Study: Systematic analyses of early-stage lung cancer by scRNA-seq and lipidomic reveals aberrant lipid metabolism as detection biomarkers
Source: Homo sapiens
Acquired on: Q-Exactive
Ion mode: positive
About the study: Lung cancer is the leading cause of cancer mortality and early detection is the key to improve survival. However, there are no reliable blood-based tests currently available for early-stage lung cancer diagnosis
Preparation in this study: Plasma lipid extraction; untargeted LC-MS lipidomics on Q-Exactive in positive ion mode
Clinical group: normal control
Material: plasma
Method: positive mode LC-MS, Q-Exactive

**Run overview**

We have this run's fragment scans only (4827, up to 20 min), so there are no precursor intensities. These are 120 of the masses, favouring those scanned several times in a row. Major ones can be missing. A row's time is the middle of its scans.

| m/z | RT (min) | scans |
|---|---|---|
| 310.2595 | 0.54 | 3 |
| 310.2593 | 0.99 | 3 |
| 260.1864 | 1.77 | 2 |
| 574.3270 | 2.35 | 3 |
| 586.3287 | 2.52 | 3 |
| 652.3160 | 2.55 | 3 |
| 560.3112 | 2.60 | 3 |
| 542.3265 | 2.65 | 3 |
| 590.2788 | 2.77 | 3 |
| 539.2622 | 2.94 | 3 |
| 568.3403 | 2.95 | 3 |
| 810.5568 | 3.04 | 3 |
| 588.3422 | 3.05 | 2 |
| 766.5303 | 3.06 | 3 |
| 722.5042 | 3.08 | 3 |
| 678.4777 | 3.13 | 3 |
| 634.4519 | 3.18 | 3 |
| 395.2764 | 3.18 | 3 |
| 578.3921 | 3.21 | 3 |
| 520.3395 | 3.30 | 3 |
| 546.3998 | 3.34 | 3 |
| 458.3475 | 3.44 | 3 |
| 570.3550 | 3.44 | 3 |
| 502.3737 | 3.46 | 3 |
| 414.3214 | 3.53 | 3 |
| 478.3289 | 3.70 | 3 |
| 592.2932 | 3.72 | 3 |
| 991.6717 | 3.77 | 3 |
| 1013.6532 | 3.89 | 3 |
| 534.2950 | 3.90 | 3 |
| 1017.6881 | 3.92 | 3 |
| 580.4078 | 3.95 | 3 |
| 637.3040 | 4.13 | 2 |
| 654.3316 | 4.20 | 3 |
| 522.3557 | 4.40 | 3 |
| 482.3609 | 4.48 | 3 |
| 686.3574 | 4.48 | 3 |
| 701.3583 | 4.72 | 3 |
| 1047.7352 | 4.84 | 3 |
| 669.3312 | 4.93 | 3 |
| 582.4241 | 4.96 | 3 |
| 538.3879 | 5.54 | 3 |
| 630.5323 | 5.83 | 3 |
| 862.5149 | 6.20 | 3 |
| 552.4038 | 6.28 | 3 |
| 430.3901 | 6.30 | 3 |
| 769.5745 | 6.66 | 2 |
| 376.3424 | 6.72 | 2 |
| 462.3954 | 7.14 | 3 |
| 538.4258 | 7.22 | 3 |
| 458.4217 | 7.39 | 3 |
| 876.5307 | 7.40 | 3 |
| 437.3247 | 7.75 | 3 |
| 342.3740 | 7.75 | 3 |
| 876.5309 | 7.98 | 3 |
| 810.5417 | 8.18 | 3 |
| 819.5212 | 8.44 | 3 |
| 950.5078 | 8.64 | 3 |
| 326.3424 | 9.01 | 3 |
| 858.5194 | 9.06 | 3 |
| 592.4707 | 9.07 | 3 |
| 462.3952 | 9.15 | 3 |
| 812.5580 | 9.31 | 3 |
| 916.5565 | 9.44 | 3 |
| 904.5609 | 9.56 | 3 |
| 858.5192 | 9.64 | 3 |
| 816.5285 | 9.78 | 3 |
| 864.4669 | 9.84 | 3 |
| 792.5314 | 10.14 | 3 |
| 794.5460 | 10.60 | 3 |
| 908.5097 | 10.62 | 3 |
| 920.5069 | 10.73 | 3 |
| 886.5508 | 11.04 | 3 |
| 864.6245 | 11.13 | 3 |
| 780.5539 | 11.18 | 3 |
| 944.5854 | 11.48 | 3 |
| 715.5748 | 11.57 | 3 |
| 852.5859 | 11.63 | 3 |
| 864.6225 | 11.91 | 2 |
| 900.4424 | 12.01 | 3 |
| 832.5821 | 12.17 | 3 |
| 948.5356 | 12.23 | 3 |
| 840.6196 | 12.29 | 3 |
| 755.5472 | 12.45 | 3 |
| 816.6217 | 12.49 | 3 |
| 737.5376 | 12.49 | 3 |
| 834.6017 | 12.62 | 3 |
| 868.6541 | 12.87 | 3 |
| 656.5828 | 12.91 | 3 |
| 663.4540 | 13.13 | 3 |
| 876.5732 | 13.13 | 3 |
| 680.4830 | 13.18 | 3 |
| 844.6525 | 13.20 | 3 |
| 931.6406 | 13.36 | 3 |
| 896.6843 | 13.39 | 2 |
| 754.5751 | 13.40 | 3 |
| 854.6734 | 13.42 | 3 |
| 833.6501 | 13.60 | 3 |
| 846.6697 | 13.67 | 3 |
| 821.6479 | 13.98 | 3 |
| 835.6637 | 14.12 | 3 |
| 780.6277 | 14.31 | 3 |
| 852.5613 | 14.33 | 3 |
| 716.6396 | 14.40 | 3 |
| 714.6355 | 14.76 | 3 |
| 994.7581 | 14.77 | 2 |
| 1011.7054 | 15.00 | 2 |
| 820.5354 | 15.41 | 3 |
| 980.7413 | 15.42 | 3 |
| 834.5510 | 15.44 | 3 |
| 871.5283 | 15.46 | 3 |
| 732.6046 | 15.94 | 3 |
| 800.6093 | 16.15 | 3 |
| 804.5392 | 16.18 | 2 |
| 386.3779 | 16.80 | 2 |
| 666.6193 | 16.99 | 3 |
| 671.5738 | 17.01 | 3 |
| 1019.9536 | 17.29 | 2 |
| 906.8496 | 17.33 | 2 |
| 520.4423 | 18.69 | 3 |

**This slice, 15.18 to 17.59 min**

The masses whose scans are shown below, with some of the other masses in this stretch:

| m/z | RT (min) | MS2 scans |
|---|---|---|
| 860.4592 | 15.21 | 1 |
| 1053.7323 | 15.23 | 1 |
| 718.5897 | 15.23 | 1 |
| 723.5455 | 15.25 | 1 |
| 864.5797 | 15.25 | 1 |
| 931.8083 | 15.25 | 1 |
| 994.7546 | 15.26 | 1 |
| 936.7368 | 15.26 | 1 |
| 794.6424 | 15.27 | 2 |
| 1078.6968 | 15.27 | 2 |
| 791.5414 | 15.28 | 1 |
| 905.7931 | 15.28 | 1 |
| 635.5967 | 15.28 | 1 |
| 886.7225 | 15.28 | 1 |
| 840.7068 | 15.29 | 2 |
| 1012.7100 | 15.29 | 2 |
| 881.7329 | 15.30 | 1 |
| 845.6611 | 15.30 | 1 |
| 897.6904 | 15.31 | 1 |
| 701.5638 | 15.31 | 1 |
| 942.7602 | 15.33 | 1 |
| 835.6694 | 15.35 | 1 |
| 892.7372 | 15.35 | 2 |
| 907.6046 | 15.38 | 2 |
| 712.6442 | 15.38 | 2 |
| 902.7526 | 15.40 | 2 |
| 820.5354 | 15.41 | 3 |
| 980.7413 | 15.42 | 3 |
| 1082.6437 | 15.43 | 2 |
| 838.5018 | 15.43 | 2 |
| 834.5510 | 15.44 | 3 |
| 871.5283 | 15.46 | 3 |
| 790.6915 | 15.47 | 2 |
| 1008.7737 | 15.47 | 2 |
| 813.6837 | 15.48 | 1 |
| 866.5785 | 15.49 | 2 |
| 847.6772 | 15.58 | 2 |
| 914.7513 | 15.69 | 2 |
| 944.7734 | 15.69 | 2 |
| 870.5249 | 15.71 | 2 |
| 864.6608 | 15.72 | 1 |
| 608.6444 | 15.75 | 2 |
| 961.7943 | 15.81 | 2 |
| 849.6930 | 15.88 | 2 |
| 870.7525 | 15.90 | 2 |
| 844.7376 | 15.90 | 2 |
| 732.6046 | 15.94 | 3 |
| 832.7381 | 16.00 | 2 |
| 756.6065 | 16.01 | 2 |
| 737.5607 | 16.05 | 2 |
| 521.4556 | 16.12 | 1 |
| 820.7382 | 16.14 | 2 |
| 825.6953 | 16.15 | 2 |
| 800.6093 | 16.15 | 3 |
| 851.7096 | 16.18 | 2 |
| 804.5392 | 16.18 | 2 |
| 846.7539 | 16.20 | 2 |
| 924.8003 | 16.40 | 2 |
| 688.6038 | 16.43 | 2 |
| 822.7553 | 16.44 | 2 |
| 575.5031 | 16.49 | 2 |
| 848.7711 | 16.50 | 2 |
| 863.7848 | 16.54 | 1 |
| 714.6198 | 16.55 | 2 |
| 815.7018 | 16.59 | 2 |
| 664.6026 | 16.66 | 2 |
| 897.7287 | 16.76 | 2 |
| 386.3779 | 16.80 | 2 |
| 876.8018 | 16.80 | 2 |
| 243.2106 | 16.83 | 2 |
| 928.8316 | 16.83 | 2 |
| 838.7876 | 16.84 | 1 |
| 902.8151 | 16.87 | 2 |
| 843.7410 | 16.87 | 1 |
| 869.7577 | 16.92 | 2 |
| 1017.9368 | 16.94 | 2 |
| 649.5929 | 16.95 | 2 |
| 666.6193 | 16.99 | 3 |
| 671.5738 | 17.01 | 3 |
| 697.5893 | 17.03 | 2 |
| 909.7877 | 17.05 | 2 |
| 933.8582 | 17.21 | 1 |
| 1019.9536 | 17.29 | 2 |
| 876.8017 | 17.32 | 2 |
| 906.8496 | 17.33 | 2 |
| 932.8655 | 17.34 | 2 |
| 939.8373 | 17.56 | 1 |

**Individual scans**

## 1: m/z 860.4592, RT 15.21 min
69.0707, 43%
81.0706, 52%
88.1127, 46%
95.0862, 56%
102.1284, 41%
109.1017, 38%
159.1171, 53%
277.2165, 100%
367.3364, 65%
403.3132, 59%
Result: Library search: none. No formula scored well. Fragments with one fitting formula: 109.1017 C8H13+, 102.1284 C6H16N+, 95.0862 C7H11+, 88.1127 C5H14N+, 81.0706 C6H9+, 69.0707 C5H9+.

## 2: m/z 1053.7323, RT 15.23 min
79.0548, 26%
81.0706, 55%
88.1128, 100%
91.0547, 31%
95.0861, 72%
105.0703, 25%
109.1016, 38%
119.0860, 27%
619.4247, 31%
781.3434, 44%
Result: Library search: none. No formula scored well. Fragments with one fitting formula: 119.0860 C9H11+, 109.1016 C8H13+, 105.0703 C8H9+, 95.0861 C7H11+, 91.0547 C7H7+, 88.1128 C5H14N+, 81.0706 C6H9+, 79.0548 C6H7+.

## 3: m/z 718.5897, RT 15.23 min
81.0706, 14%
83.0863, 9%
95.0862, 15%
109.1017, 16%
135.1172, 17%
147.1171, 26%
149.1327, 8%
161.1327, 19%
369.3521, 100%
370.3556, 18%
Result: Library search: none. No formula scored well. Fragments with one fitting formula: 109.1017 C8H13+, 95.0862 C7H11+, 83.0863 C6H11+, 81.0706 C6H9+.

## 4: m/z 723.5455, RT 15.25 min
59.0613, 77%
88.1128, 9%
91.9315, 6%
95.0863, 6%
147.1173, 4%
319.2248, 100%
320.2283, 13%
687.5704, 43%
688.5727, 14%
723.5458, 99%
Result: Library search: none. No formula scored well. Losses from the precursor: HCl to 687.5704. Fragments with one fitting formula: 95.0863 C7H11+, 88.1128 C5H14N+, 59.0613 C2H7N2+.

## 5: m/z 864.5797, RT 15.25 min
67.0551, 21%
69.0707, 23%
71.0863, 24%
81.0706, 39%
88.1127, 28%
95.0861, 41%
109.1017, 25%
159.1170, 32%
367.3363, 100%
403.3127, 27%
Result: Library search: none. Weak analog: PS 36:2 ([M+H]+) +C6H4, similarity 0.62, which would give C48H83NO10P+. No formula scored well. Fragments with one fitting formula: 109.1017 C8H13+, 95.0861 C7H11+, 88.1127 C5H14N+, 81.0706 C6H9+, 71.0863 C5H11+, 69.0707 C5H9+, 67.0551 C5H7+.

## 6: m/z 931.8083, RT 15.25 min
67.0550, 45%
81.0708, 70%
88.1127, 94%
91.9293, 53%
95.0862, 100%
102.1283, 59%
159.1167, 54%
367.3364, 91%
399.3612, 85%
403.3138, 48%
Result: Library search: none. No formula scored well. Fragments with one fitting formula: 102.1283 C6H16N+, 95.0862 C7H11+, 88.1127 C5H14N+, 81.0708 C6H9+, 67.0550 C5H7+.

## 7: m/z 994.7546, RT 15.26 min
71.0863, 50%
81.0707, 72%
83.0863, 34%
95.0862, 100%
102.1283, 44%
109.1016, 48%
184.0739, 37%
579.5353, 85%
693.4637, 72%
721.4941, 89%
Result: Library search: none. No formula scored well. Fragments with one fitting formula: 109.1016 C8H13+, 102.1283 C6H16N+, 95.0862 C7H11+, 83.0863 C6H11+, 81.0707 C6H9+, 71.0863 C5H11+.

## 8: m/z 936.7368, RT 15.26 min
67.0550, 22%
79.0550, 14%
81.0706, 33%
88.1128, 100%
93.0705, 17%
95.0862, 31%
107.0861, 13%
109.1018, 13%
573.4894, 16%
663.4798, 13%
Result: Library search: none. No formula scored well. Fragments with one fitting formula: 109.1018 C8H13+, 107.0861 C8H11+, 95.0862 C7H11+, 93.0705 C7H9+, 88.1128 C5H14N+, 81.0706 C6H9+, 79.0550 C6H7+, 67.0550 C5H7+.

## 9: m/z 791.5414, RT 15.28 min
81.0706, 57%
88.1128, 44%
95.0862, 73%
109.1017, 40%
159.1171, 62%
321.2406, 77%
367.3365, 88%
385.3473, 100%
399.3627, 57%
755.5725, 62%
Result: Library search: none. No formula scored well. Losses from the precursor: HCl to 755.5725. Fragments with one fitting formula: 109.1017 C8H13+, 95.0862 C7H11+, 88.1128 C5H14N+, 81.0706 C6H9+.

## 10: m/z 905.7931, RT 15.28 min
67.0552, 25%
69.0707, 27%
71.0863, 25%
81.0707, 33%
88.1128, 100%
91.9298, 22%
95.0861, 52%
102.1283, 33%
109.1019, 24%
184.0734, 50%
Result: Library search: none. No formula scored well. Fragments with one fitting formula: 109.1019 C8H13+, 102.1283 C6H16N+, 95.0861 C7H11+, 88.1128 C5H14N+, 81.0707 C6H9+, 71.0863 C5H11+, 69.0707 C5H9+, 67.0552 C5H7+.

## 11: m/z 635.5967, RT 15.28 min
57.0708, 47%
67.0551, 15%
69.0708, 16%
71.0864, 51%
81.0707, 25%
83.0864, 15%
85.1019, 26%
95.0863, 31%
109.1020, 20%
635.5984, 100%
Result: Tentative composition C41H79O4+.
Peaks:
  57.0708 = C4H9+
  67.0551 = C5H7+
  69.0708 = C5H9+
  71.0864 = C5H11+
  81.0707 = C6H9+
  83.0864 = C6H11+
  85.1019 = C6H13+
  95.0863 = C7H11+
  109.1020 = C8H13+
  635.5984 = precursor

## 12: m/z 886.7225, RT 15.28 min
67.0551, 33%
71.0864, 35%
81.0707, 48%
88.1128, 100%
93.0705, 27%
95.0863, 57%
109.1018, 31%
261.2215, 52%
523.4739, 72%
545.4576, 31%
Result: Tentative composition C53H101KNO6+. Another ion of the same compound would help confirm this.
Peaks:
  67.0551 = C5H7+
  71.0864 = C5H11+
  81.0707 = C6H9+
  88.1128 = C5H14N+
  93.0705 = C7H9+
  95.0863 = C7H11+
  109.1018 = C8H13+
  261.2215 = C18H29O+
  523.4739 = C33H63O4+
  545.4576 = C35H61O4+

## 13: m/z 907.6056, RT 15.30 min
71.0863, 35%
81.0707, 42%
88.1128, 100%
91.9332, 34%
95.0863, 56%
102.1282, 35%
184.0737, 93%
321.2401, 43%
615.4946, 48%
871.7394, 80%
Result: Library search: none. No formula scored well. Fragments with one fitting formula: 102.1282 C6H16N+, 95.0863 C7H11+, 88.1128 C5H14N+, 81.0707 C6H9+, 71.0863 C5H11+.

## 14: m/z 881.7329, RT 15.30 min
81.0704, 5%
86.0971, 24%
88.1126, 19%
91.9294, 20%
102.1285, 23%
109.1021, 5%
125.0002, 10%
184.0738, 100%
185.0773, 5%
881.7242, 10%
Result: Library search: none. No formula scored well. Fragments with one fitting formula: 109.1021 C8H13+, 102.1285 C6H16N+, 88.1126 C5H14N+, 86.0971 C5H12N+, 81.0704 C6H9+.

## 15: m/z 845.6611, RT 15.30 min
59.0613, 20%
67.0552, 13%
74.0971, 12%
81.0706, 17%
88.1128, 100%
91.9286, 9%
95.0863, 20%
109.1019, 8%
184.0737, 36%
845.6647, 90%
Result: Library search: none. No formula scored well. Fragments with one fitting formula: 109.1019 C8H13+, 95.0863 C7H11+, 88.1128 C5H14N+, 81.0706 C6H9+, 74.0971 C4H12N+, 67.0552 C5H7+, 59.0613 C2H7N2+.

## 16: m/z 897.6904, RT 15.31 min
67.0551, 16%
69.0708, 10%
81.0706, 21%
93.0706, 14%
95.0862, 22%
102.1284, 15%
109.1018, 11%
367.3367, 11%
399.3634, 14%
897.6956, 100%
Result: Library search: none. No formula scored well. Fragments with one fitting formula: 109.1018 C8H13+, 102.1284 C6H16N+, 95.0862 C7H11+, 93.0706 C7H9+, 81.0706 C6H9+, 69.0708 C5H9+, 67.0551 C5H7+.

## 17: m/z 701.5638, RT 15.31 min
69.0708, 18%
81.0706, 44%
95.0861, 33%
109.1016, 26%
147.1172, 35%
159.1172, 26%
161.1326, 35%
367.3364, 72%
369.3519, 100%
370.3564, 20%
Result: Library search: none. No formula scored well. Fragments with one fitting formula: 109.1016 C8H13+, 95.0861 C7H11+, 81.0706 C6H9+, 69.0708 C5H9+.

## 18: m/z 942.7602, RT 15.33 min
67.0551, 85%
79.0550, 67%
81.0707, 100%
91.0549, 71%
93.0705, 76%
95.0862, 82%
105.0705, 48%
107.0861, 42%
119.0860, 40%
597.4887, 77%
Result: Tentative composition C61H100NO6+. Likely class: Glycerolipids.
Peaks:
  67.0551 = C5H7+
  79.0550 = C6H7+
  81.0707 = C6H9+
  91.0549 = C7H7+
  93.0705 = C7H9+
  95.0862 = C7H11+
  105.0705 = C8H9+
  107.0861 = C8H11+
  119.0860 = C9H11+
  597.4887 = C39H65O4+

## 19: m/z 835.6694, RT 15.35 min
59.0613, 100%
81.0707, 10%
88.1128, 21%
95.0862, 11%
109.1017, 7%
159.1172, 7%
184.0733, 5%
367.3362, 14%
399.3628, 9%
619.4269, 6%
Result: Probably SM 42:2;O2, C47H93N2O6P, as [M+Na]+. Another ion of the same compound would help confirm this.
Peaks:
  59.0613 = C2H7N2+
  81.0707 = C6H9+
  88.1128 = C5H14N+
  95.0862 = C7H11+
  109.1017 = C8H13+
  159.1172 = C12H15+

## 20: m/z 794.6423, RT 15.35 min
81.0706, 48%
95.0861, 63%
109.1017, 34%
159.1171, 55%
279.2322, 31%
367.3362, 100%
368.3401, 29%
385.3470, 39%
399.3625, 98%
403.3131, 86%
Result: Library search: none. No formula scored well. Fragments with one fitting formula: 109.1017 C8H13+, 95.0861 C7H11+, 81.0706 C6H9+.

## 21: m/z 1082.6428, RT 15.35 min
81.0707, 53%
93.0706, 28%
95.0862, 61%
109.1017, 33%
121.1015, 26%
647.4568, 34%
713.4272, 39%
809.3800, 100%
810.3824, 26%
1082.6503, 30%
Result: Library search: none. No formula scored well. Fragments with one fitting formula: 121.1015 C9H13+, 109.1017 C8H13+, 95.0862 C7H11+, 93.0706 C7H9+, 81.0707 C6H9+.

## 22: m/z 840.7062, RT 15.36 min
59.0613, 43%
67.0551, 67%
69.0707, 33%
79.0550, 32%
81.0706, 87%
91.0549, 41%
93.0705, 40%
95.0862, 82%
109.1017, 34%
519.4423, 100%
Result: Lipid: TG 50:6 (C53H90O6, [M+NH4]+).
Peaks:
  67.0551 = C5H7+
  69.0707 = C5H9+
  79.0550 = C6H7+
  81.0706 = C6H9+
  91.0549 = C7H7+
  93.0705 = C7H9+
  95.0862 = C7H11+
  109.1017 = C8H13+
  519.4423 = C33H59O4+

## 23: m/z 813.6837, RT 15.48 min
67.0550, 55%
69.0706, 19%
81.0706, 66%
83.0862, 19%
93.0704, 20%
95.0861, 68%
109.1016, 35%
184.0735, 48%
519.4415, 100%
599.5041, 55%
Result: Ion formula C47H94N2O6P+; adduct and structure open. A better scan would help confirm this.
Peaks:
  67.0550 = C5H7+
  69.0706 = C5H9+
  81.0706 = C6H9+
  83.0862 = C6H11+
  93.0704 = C7H9+
  95.0861 = C7H11+
  109.1016 = C8H13+
  184.0735 = C5H15NO4P+

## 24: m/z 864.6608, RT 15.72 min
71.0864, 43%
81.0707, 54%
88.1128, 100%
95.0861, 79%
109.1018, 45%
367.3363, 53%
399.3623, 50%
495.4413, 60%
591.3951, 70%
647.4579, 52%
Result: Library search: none. No formula scored well. Fragments with one fitting formula: 109.1018 C8H13+, 95.0861 C7H11+, 88.1128 C5H14N+, 81.0707 C6H9+, 71.0864 C5H11+.

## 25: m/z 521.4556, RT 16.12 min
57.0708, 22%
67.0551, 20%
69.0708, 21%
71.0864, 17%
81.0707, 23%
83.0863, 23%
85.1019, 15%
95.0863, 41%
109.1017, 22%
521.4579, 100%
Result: Ion formula C33H61O4+; adduct and structure open. Likely class: Glycerolipids.
Peaks:
  57.0708 = C4H9+
  67.0551 = C5H7+
  69.0708 = C5H9+
  71.0864 = C5H11+
  81.0707 = C6H9+
  83.0863 = C6H11+
  85.1019 = C6H13+
  95.0863 = C7H11+
  109.1017 = C8H13+
  521.4579 = precursor

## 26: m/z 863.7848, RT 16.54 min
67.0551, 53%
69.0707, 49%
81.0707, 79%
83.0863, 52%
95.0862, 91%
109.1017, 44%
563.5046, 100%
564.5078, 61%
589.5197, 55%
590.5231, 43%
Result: Tentative composition C53H103N2O6+. Another ion of the same compound would help confirm this.
Peaks:
  67.0551 = C5H7+
  69.0707 = C5H9+
  81.0707 = C6H9+
  83.0863 = C6H11+
  95.0862 = C7H11+
  109.1017 = C8H13+

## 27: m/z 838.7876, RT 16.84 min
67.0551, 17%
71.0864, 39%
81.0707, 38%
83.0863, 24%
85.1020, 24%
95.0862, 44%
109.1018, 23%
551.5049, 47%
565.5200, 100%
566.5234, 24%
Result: triacylglycerol; TG 49:0; C52H100O6; [M+NH4]+.
Peaks:
  67.0551 = C5H7+
  71.0864 = C5H11+
  81.0707 = C6H9+
  83.0863 = C6H11+
  85.1020 = C6H13+
  95.0862 = C7H11+
  109.1018 = C8H13+
  551.5049 = C35H67O4+
  565.5200 = C36H69O4+

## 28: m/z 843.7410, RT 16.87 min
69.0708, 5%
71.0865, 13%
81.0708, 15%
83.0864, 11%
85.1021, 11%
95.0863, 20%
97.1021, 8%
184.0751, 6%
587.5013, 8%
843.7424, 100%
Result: Appears at about the same time as scan 27, and together they fit one molecule, C52H100O6, as [M+NH4]+ there and [M+Na]+ here. So this ion is probably C52H100NaO6+.
Peaks:
  69.0708 = C5H9+
  71.0865 = C5H11+
  81.0708 = C6H9+
  83.0864 = C6H11+
  85.1021 = C6H13+
  95.0863 = C7H11+
  97.1021 = C7H13+
  587.5013 = C36H68NaO4+
  843.7424 = precursor

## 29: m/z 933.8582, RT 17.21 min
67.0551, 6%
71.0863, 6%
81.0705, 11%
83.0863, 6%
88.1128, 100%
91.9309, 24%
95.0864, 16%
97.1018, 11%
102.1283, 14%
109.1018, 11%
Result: Ion formula C58H113N2O6+; adduct and structure open. Another ion of the same compound would help confirm this.
Peaks:
  67.0551 = C5H7+
  71.0863 = C5H11+
  81.0705 = C6H9+
  83.0863 = C6H11+
  88.1128 = C5H14N+
  95.0864 = C7H11+
  97.1018 = C7H13+
  102.1283 = C6H16N+
  109.1018 = C8H13+

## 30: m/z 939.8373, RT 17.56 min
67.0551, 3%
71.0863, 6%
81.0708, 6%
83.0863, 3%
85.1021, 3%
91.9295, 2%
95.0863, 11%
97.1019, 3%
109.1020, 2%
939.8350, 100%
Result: Tentative composition C59H112NaO6+.
Peaks:
  67.0551 = C5H7+
  71.0863 = C5H11+
  81.0708 = C6H9+
  83.0863 = C6H11+
  85.1021 = C6H13+
  95.0863 = C7H11+
  97.1019 = C7H13+
  109.1020 = C8H13+
  939.8350 = precursor

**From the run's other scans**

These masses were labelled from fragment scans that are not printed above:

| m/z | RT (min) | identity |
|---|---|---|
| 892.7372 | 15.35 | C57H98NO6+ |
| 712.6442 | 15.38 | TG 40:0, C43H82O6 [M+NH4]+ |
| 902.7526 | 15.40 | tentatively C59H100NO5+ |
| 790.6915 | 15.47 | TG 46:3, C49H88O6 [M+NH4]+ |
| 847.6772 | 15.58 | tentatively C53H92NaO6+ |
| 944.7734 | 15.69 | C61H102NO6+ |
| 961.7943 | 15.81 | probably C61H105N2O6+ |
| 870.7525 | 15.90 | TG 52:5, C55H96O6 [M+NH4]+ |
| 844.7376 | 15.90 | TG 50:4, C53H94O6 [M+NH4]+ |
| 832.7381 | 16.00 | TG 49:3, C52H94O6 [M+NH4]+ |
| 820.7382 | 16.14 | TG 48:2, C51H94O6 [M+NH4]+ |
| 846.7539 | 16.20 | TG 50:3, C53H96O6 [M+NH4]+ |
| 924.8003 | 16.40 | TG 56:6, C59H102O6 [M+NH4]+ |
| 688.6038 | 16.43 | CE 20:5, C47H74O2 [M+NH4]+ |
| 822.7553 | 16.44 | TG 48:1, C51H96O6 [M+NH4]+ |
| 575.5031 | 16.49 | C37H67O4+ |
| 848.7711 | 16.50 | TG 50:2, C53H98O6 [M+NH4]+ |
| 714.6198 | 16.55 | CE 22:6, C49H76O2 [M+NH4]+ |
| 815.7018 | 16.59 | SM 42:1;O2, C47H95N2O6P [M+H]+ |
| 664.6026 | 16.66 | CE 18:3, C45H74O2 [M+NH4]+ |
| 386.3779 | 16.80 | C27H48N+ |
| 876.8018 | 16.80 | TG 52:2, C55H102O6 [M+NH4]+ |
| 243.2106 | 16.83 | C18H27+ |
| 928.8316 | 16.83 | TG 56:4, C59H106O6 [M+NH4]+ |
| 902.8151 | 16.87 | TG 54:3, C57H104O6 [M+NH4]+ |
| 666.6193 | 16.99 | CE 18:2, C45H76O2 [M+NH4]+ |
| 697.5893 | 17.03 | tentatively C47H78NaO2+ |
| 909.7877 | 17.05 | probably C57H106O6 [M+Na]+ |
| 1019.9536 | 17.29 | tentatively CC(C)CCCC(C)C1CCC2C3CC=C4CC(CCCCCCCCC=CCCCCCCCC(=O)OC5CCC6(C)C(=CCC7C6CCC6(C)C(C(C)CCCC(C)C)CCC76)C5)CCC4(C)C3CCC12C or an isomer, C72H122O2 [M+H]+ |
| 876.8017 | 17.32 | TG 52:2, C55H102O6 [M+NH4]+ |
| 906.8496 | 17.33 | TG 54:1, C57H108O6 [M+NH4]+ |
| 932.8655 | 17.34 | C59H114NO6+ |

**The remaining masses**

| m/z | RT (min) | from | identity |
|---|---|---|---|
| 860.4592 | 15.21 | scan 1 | unknown |
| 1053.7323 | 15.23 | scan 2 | unknown |
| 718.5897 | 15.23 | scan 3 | unknown |
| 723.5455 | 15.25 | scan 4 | unknown |
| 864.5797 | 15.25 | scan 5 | unknown |
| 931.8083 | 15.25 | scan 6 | unknown |
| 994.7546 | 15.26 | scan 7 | unknown |
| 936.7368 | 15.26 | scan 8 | unknown |
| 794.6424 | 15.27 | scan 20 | unknown |
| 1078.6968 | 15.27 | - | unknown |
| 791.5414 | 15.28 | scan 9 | unknown |
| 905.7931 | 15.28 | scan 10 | unknown |
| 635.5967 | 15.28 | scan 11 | tentatively C41H79O4+ |
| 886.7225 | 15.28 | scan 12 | tentatively C53H101KNO6+ |
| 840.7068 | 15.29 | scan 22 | TG 50:6, C53H90O6 [M+NH4]+ |
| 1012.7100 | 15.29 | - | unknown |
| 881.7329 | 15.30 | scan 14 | unknown |
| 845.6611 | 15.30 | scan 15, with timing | probably [M+Na]+ of the molecule that gives 840.7068 (TG 50:6) |
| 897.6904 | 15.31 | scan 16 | unknown |
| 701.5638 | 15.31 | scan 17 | unknown |
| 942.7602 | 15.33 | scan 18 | tentatively C61H100NO6+ |
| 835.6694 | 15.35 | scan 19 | likely SM 42:2;O2, C47H93N2O6P [M+Na]+ |
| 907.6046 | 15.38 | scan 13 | unknown |
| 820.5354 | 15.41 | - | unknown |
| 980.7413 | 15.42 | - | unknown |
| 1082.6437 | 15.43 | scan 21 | unknown |
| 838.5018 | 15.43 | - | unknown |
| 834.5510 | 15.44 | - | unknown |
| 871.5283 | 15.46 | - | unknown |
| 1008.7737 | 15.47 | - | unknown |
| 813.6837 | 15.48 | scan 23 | probably C47H94N2O6P+ |
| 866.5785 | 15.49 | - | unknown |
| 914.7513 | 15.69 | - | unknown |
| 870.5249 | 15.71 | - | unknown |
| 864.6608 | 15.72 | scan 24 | unknown |
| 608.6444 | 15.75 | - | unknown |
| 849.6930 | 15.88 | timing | probably [M+Na]+ of the molecule that gives 844.7376 (TG 50:4) |
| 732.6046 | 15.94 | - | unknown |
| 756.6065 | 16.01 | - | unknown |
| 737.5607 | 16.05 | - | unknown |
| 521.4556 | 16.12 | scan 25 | C33H61O4+ |
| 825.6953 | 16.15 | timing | probably [M+Na]+ of the molecule that gives 820.7382 (TG 48:2) |
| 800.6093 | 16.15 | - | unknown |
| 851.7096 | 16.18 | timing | probably [M+Na]+ of the molecule that gives 846.7539 (TG 50:3) |
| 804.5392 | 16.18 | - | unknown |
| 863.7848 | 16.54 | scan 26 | tentatively C53H103N2O6+ |
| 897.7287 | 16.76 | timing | probably [M+K]+ of the molecule that gives 876.8018 (TG 52:2) |
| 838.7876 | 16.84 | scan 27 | TG 49:0, C52H100O6 [M+NH4]+ |
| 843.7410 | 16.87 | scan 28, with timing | probably [M+Na]+ of the molecule that gives 838.7876 (TG 49:0) |
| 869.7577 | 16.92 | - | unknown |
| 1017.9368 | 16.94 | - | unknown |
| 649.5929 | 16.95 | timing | probably [M+H]+ of the molecule that gives 666.6193 (CE 18:2) |
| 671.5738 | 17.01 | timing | probably [M+Na]+ of the molecule that gives 666.6193 (CE 18:2) |
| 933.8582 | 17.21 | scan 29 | probably C58H113N2O6+ |
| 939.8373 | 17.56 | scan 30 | tentatively C59H112NaO6+ |

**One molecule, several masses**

- At 15.29 min, 2 masses probably come from one molecule, TG 50:6 (C53H90O6): 840.7068 [M+NH4]+ and 845.6611 [M+Na]+.
- At 15.90 min, 2 masses probably come from one molecule, TG 50:4 (C53H94O6): 844.7376 [M+NH4]+ and 849.6930 [M+Na]+.
- At 16.14 min, 2 masses probably come from one molecule, TG 48:2 (C51H94O6): 820.7382 [M+NH4]+ and 825.6953 [M+Na]+.
- At 16.20 min, 2 masses probably come from one molecule, TG 50:3 (C53H96O6): 846.7539 [M+NH4]+ and 851.7096 [M+Na]+.
- At 16.80 min, 2 masses probably come from one molecule, TG 52:2 (C55H102O6): 876.8018 [M+NH4]+ and 897.7287 [M+K]+.
- At 16.84 min, 2 masses probably come from one molecule, TG 49:0 (C52H100O6): 838.7876 [M+NH4]+ and 843.7410 [M+Na]+.
- At 16.99 min, 3 masses probably come from one molecule, CE 18:2 (C45H76O2): 666.6193 [M+NH4]+, 649.5929 [M+H]+ and 671.5738 [M+Na]+.